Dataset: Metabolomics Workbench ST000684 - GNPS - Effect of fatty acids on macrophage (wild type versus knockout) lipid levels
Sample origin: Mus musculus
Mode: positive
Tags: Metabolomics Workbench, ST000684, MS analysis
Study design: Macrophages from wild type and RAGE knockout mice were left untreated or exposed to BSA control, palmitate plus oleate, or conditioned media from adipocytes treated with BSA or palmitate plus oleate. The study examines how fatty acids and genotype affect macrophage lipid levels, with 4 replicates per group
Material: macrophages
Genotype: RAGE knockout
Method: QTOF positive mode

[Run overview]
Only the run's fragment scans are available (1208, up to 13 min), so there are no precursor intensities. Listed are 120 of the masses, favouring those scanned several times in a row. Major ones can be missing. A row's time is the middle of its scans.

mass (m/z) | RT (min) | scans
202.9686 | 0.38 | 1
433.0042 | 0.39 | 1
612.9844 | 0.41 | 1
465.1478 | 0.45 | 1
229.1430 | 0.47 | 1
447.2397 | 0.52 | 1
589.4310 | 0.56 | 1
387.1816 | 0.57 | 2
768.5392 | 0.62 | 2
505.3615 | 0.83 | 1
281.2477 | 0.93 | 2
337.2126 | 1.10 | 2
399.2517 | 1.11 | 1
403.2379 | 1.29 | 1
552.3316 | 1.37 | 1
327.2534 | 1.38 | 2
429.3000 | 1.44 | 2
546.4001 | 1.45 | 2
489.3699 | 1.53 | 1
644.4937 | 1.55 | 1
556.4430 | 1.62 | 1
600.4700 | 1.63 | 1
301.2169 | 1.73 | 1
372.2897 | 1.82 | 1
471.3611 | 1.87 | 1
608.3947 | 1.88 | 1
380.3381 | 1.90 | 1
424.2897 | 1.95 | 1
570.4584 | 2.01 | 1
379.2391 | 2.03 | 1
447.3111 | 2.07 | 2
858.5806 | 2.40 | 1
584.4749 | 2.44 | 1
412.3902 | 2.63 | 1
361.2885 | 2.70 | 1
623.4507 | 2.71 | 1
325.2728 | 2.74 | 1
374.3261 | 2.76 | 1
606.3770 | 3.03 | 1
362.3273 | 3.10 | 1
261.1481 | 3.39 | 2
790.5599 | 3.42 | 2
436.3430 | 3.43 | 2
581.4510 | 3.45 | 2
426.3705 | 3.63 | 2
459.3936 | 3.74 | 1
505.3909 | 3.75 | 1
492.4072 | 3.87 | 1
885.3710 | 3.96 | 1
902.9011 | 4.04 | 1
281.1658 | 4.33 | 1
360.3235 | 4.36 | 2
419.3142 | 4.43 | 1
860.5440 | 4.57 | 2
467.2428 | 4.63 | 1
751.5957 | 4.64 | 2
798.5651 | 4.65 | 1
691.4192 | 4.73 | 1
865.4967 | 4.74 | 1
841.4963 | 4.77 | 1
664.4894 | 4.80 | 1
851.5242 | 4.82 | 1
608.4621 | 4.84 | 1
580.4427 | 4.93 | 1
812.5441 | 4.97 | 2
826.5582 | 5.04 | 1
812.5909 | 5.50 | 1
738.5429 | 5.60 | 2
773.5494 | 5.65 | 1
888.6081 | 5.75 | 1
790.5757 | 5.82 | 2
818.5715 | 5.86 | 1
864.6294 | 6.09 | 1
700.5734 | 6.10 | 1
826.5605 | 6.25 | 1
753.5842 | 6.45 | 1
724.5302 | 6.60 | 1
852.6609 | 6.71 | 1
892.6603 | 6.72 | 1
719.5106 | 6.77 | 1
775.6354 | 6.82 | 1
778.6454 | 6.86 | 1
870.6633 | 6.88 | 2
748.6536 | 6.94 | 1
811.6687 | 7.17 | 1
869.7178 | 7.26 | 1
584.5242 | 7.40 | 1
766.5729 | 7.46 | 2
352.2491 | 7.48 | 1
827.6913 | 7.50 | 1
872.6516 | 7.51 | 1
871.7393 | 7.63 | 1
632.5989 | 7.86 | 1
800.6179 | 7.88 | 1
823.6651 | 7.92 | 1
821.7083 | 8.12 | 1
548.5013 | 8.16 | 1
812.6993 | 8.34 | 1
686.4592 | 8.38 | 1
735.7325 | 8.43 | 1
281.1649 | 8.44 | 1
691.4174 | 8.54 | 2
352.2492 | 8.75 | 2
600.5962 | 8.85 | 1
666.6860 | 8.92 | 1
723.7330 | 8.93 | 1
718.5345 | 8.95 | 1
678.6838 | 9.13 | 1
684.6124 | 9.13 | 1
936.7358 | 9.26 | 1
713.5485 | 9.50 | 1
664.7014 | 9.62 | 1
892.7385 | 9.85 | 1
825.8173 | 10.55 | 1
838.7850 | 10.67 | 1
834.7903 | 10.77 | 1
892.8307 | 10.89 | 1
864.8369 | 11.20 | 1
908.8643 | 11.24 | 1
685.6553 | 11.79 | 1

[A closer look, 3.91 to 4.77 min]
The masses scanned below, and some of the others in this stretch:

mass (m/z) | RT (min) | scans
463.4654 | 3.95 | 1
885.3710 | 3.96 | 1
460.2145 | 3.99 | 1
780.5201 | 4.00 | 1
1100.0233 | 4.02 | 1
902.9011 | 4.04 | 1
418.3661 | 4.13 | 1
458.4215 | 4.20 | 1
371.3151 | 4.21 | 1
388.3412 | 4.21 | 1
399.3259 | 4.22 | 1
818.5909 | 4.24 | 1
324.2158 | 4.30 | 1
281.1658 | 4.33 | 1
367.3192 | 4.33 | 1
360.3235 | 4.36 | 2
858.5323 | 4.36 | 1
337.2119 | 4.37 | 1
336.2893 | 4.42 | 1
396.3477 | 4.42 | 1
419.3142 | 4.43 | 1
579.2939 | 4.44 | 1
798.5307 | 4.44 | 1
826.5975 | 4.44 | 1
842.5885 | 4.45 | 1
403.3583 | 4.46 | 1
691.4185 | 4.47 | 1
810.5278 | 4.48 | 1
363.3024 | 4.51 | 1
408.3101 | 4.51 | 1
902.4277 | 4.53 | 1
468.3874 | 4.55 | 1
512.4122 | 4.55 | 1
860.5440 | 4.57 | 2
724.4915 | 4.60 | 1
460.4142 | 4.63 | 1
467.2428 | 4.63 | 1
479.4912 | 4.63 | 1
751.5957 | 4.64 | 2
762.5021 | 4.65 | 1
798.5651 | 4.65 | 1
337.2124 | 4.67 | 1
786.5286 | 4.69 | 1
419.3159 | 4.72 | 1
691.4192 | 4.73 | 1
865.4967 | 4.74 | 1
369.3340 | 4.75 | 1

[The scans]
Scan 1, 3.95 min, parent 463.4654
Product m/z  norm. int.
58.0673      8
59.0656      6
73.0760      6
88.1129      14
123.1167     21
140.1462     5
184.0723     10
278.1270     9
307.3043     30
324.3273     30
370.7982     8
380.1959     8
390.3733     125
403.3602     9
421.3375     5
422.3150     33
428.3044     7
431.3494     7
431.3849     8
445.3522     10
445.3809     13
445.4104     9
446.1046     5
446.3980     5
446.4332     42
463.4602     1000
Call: Small ions: 123.1167 C9H15+, 88.1129 C5H14N+. Tentative formulas, best first: C30H59N2O+, score 0.13.

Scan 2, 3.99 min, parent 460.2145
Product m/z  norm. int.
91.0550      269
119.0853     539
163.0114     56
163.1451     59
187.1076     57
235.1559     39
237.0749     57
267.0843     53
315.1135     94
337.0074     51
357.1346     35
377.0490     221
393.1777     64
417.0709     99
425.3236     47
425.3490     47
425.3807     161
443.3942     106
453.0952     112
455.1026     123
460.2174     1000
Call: Small ions: 119.0853 C9H11+, 91.0550 C7H7+. Commonly read as 91.0550 (benzyl or tropylium), though other structures fit.

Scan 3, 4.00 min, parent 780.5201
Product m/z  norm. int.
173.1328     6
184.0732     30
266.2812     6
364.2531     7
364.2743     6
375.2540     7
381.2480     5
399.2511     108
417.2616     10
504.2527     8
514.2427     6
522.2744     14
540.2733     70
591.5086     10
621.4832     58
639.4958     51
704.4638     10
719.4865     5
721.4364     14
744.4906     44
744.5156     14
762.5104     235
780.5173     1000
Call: Tentative composition C43H75NO9P+.
Peaks: 184.0732 C5H15NO4P+; 540.2733 C27H43NO8P+; 704.4638 C40H67NO7P+; 744.4906 C43H71NO7P+; 762.5104 C43H73NO8P+; 780.5173 precursor

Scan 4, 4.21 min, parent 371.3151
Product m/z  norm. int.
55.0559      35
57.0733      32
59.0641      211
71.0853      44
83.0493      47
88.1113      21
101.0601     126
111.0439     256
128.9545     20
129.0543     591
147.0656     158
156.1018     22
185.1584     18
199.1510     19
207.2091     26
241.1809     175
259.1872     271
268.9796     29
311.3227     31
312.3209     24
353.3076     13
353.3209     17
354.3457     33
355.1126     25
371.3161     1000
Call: Ion C22H43O4+, likely [M+H]+ of C22H42O4; structure open.
Peaks: 71.0853 C5H11+; 83.0493 C5H7O+; 101.0601 C5H9O2+; 111.0439 C6H7O2+; 129.0543 C6H9O3+; 147.0656 C6H11O4+; 207.2091 C15H27+; 241.1809 C14H25O3+; 371.3161 precursor

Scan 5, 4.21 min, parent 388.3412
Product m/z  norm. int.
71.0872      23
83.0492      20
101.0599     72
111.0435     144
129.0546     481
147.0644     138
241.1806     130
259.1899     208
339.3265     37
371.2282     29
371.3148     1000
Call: Appears at about the same time as scan 4, and the two masses fit one molecule, C22H42O4, as [M+H]+ there and [M+NH4]+ here. So this ion is probably C22H46NO4+.
Peaks: 101.0599 C5H9O2+; 111.0435 C6H7O2+; 129.0546 C6H9O3+; 147.0644 C6H11O4+; 259.1899 C14H27O4+; 371.3148 C22H43O4+

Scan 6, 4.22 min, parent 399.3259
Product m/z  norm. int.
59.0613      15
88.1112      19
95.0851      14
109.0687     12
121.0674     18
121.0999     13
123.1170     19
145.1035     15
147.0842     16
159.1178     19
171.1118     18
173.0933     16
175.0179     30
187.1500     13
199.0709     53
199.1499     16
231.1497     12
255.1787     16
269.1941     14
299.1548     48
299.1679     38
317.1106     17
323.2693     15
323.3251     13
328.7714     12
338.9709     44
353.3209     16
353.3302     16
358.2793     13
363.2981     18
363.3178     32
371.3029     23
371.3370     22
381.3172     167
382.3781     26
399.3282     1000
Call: Ion formula C27H43O2+; adduct and structure open.

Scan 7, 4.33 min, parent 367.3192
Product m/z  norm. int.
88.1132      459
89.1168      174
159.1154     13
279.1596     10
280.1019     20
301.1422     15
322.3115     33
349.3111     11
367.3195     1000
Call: Ion formula C21H44NaO3+; adduct and structure open. This ion alone may not settle the call.

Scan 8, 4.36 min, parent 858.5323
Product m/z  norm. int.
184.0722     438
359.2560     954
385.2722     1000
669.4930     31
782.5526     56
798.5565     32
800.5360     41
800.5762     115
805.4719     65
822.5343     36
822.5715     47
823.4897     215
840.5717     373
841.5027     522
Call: Ion formula C48H77NO10P+; adduct and structure open.
Peaks: 184.0722 C5H15NO4P+; 359.2560 C23H35O3+; 823.4897 C48H72O9P+; 841.5027 C48H74O10P+

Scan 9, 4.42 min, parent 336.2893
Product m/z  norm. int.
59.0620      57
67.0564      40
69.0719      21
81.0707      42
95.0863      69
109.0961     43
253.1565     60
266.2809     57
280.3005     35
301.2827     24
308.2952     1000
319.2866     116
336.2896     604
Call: Ion formula C21H38NO2+; adduct and structure open.
Peaks: 81.0707 C6H9+; 95.0863 C7H11+; 308.2952 C20H38NO+; 336.2896 precursor

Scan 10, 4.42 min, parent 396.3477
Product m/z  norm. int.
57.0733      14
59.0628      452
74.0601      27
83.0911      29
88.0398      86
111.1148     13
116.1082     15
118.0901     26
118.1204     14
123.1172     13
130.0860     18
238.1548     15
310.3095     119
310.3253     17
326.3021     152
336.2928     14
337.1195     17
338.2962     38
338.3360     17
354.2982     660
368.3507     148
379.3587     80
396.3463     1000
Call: Tentative composition C24H46NO3+.
Peaks: 74.0601 C3H8NO+; 88.0398 C3H6NO2+; 310.3095 C20H40NO+; 354.2982 C21H40NO3+; 368.3507 C23H46NO2+; 396.3463 precursor

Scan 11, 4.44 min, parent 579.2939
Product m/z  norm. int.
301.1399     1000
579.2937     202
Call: Ion formula C32H44NaO8+; adduct and structure open.
Peaks: 301.1399 C16H22NaO4+; 579.2937 precursor

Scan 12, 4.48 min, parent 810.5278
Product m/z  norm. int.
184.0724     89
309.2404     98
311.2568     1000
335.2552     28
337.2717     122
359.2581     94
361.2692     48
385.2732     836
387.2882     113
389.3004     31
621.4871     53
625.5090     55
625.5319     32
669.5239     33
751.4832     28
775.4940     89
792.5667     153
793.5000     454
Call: Ion C44H77NO10P+, likely [M+NH4]+ of C44H73O10P; structure open.
Peaks: 184.0724 C5H15NO4P+; 309.2404 C19H33O3+; 311.2568 C19H35O3+; 337.2717 C21H37O3+; 359.2581 C23H35O3+; 387.2882 C25H39O3+; 775.4940 C44H72O9P+; 793.5000 C44H74O10P+

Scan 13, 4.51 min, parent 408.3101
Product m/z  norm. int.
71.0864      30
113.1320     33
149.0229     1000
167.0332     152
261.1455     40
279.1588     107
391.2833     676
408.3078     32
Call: Ion C24H42NO4+, likely [M+NH4]+ of C24H38O4; structure open. Class: Benzene and substituted derivatives.
Peaks: 149.0229 C8H5O3+; 167.0332 C8H7O4+; 279.1588 C16H23O4+; 391.2833 C24H39O4+; 408.3078 precursor

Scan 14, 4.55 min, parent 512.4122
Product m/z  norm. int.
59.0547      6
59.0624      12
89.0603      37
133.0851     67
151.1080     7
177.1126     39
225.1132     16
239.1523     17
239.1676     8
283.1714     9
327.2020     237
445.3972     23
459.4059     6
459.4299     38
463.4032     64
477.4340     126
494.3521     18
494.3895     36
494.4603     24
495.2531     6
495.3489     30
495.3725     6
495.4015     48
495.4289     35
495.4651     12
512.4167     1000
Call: Tentative composition C26H58NO8+. This scan alone may not settle the call.

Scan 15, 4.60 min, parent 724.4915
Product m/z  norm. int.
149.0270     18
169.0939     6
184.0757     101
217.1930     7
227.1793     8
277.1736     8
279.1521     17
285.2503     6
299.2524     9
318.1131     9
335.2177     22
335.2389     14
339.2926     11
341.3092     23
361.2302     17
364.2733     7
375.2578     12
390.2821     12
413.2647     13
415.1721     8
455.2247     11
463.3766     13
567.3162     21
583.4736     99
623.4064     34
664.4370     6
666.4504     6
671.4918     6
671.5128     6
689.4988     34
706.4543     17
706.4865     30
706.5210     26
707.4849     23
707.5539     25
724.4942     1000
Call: Tentative composition C40H71NO8P+.
Peaks: 184.0757 C12H10NO+; 227.1793 C17H23+; 318.1131 C20H16NO3+; 335.2389 C24H31O+; 413.2647 C19H42O7P+; 463.3766 C29H51O4+; 583.4736 C38H63O4+; 623.4064 C35H60O7P+; 664.4370 C37H63NO7P+; 666.4504 C37H65NO7P+; 724.4942 precursor

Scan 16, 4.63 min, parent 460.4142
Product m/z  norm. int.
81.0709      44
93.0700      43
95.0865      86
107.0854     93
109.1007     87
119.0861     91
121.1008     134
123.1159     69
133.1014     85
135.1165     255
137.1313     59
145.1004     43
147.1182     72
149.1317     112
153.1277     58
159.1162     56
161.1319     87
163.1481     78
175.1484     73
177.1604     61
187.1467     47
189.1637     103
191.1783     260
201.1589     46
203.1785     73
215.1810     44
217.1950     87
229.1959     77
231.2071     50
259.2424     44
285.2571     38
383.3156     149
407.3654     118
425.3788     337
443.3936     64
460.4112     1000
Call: Ion C30H54NO2+, likely [M+NH4]+ of C30H50O2; structure open.
Chance of each structure for C30H50O2 [M+NH4]+: diepoxysqualene, CC(=CCCC=C(C)CCC=C(C)CCC1OC1(C)C)CCC=C(C)CCC1OC1(C)C 0.21; CC(=CCCC=C(C)CCC1OC1(C)C)CCC=C(C)CCC=C(C)CCC1OC1(C)C 0.04; Lup-20(29)-ene-2alpha,3beta-diol, C=C(C)C1CCC2(C)CCC3(C)C(CCC4C5(C)CC(O)C(O)C(C)(C)C5CCC43C)C12 0.03; none of these 0.72
Peaks: 81.0709 C6H9+; 93.0700 C7H9+; 95.0865 C7H11+; 107.0854 C8H11+; 109.1007 C8H13+; 119.0861 C9H11+; 121.1008 C9H13+; 123.1159 C9H15+; 133.1014 C10H13+; 135.1165 C10H15+; 137.1313 C10H17+; 145.1004 C11H13+; 149.1317 C11H17+; 153.1277 C10H17O+; 159.1162 C12H15+; 161.1319 C12H17+; 163.1481 C12H19+; 175.1484 C13H19+; 187.1467 C14H19+; 189.1637 C14H21+; 191.1783 C14H23+; 203.1785 C15H23+; 217.1950 C16H25+; 229.1959 C17H25+; 259.2424 C19H31+; 285.2571 C21H33+; 407.3654 C30H47+; 425.3788 C30H49O+; 460.4112 precursor

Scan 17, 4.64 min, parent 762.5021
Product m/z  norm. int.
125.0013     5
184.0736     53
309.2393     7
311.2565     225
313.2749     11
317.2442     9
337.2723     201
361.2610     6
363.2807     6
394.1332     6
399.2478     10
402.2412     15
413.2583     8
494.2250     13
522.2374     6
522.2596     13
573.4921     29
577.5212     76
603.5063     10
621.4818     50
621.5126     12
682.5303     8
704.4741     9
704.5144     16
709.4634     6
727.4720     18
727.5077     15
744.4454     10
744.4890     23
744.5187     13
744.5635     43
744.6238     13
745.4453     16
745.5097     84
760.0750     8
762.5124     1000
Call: Tentative composition C43H73NO8P+.
Peaks: 184.0736 C5H15NO4P+; 311.2565 C19H35O3+; 313.2749 C19H37O3+; 337.2723 C21H37O3+; 399.2478 C18H40O7P+; 522.2596 C27H41NO7P+; 577.5212 C37H69O4+; 727.4720 C43H68O7P+; 762.5124 precursor

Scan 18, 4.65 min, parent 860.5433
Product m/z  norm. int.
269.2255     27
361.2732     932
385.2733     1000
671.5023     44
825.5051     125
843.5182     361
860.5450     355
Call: Tentative composition C48H79NO10P+.
Peaks: 361.2732 C23H37O3+; 825.5051 C48H74O9P+; 843.5182 C48H76O10P+; 860.5450 precursor

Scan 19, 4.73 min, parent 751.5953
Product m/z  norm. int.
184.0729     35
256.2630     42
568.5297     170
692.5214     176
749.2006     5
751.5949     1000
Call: A weak lead: SM 35:0;O4, C40H83N2O8P, [M+H]+.
Peaks: 184.0729 C5H15NO4P+; 256.2630 C16H34NO+; 568.5297 C35H70NO4+; 692.5214 C37H75NO8P+; 751.5949 precursor

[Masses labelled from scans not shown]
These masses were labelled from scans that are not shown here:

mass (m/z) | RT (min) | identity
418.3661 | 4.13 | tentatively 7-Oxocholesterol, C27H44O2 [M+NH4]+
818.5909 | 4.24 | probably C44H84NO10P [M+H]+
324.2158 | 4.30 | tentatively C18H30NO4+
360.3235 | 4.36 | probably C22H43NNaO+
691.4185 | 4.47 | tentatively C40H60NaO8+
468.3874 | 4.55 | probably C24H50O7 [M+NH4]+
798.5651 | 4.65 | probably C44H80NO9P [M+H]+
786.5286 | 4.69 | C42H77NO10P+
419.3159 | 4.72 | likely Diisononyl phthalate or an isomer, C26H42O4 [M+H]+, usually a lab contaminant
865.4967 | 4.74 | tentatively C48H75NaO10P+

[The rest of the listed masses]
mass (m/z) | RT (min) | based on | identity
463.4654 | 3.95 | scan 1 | unlabelled
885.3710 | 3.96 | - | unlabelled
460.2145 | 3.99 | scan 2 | unlabelled
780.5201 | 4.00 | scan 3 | tentatively C43H75NO9P+
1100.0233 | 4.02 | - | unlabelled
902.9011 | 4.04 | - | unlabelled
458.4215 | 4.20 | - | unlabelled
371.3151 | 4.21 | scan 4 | probably C22H42O4 [M+H]+
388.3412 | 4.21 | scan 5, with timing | probably [M+NH4]+ of the molecule that gives 371.3151 (C22H42O4)
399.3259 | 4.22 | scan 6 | probably C27H43O2+
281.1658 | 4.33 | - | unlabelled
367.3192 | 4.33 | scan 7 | probably C21H44NaO3+
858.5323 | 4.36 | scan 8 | C48H77NO10P+
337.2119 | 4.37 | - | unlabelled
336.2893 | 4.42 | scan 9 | C21H38NO2+
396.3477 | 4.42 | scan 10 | tentatively C24H46NO3+
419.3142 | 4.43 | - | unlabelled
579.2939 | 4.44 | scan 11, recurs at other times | C32H44NaO8+ (perhaps background, or a peak's tail)
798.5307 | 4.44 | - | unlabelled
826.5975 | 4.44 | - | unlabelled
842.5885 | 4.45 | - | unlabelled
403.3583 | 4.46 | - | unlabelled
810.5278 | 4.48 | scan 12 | probably C44H73O10P [M+NH4]+
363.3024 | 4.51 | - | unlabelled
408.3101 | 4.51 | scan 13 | probably C24H38O4 [M+NH4]+
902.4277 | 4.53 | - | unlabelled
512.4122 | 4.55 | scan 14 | tentatively C26H58NO8+
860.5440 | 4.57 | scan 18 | tentatively C48H79NO10P+
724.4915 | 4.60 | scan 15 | tentatively C40H71NO8P+
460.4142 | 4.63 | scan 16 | probably C30H50O2 [M+NH4]+
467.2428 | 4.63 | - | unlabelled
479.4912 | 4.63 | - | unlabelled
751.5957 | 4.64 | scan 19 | tentatively SM 35:0;O4, C40H83N2O8P [M+H]+
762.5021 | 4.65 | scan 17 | tentatively C43H73NO8P+
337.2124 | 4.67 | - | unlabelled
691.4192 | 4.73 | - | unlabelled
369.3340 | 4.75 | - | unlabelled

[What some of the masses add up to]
- At 4.21 min, 2 masses probably come from one molecule, C22H42O4: 371.3151 [M+H]+ and 388.3412 [M+NH4]+.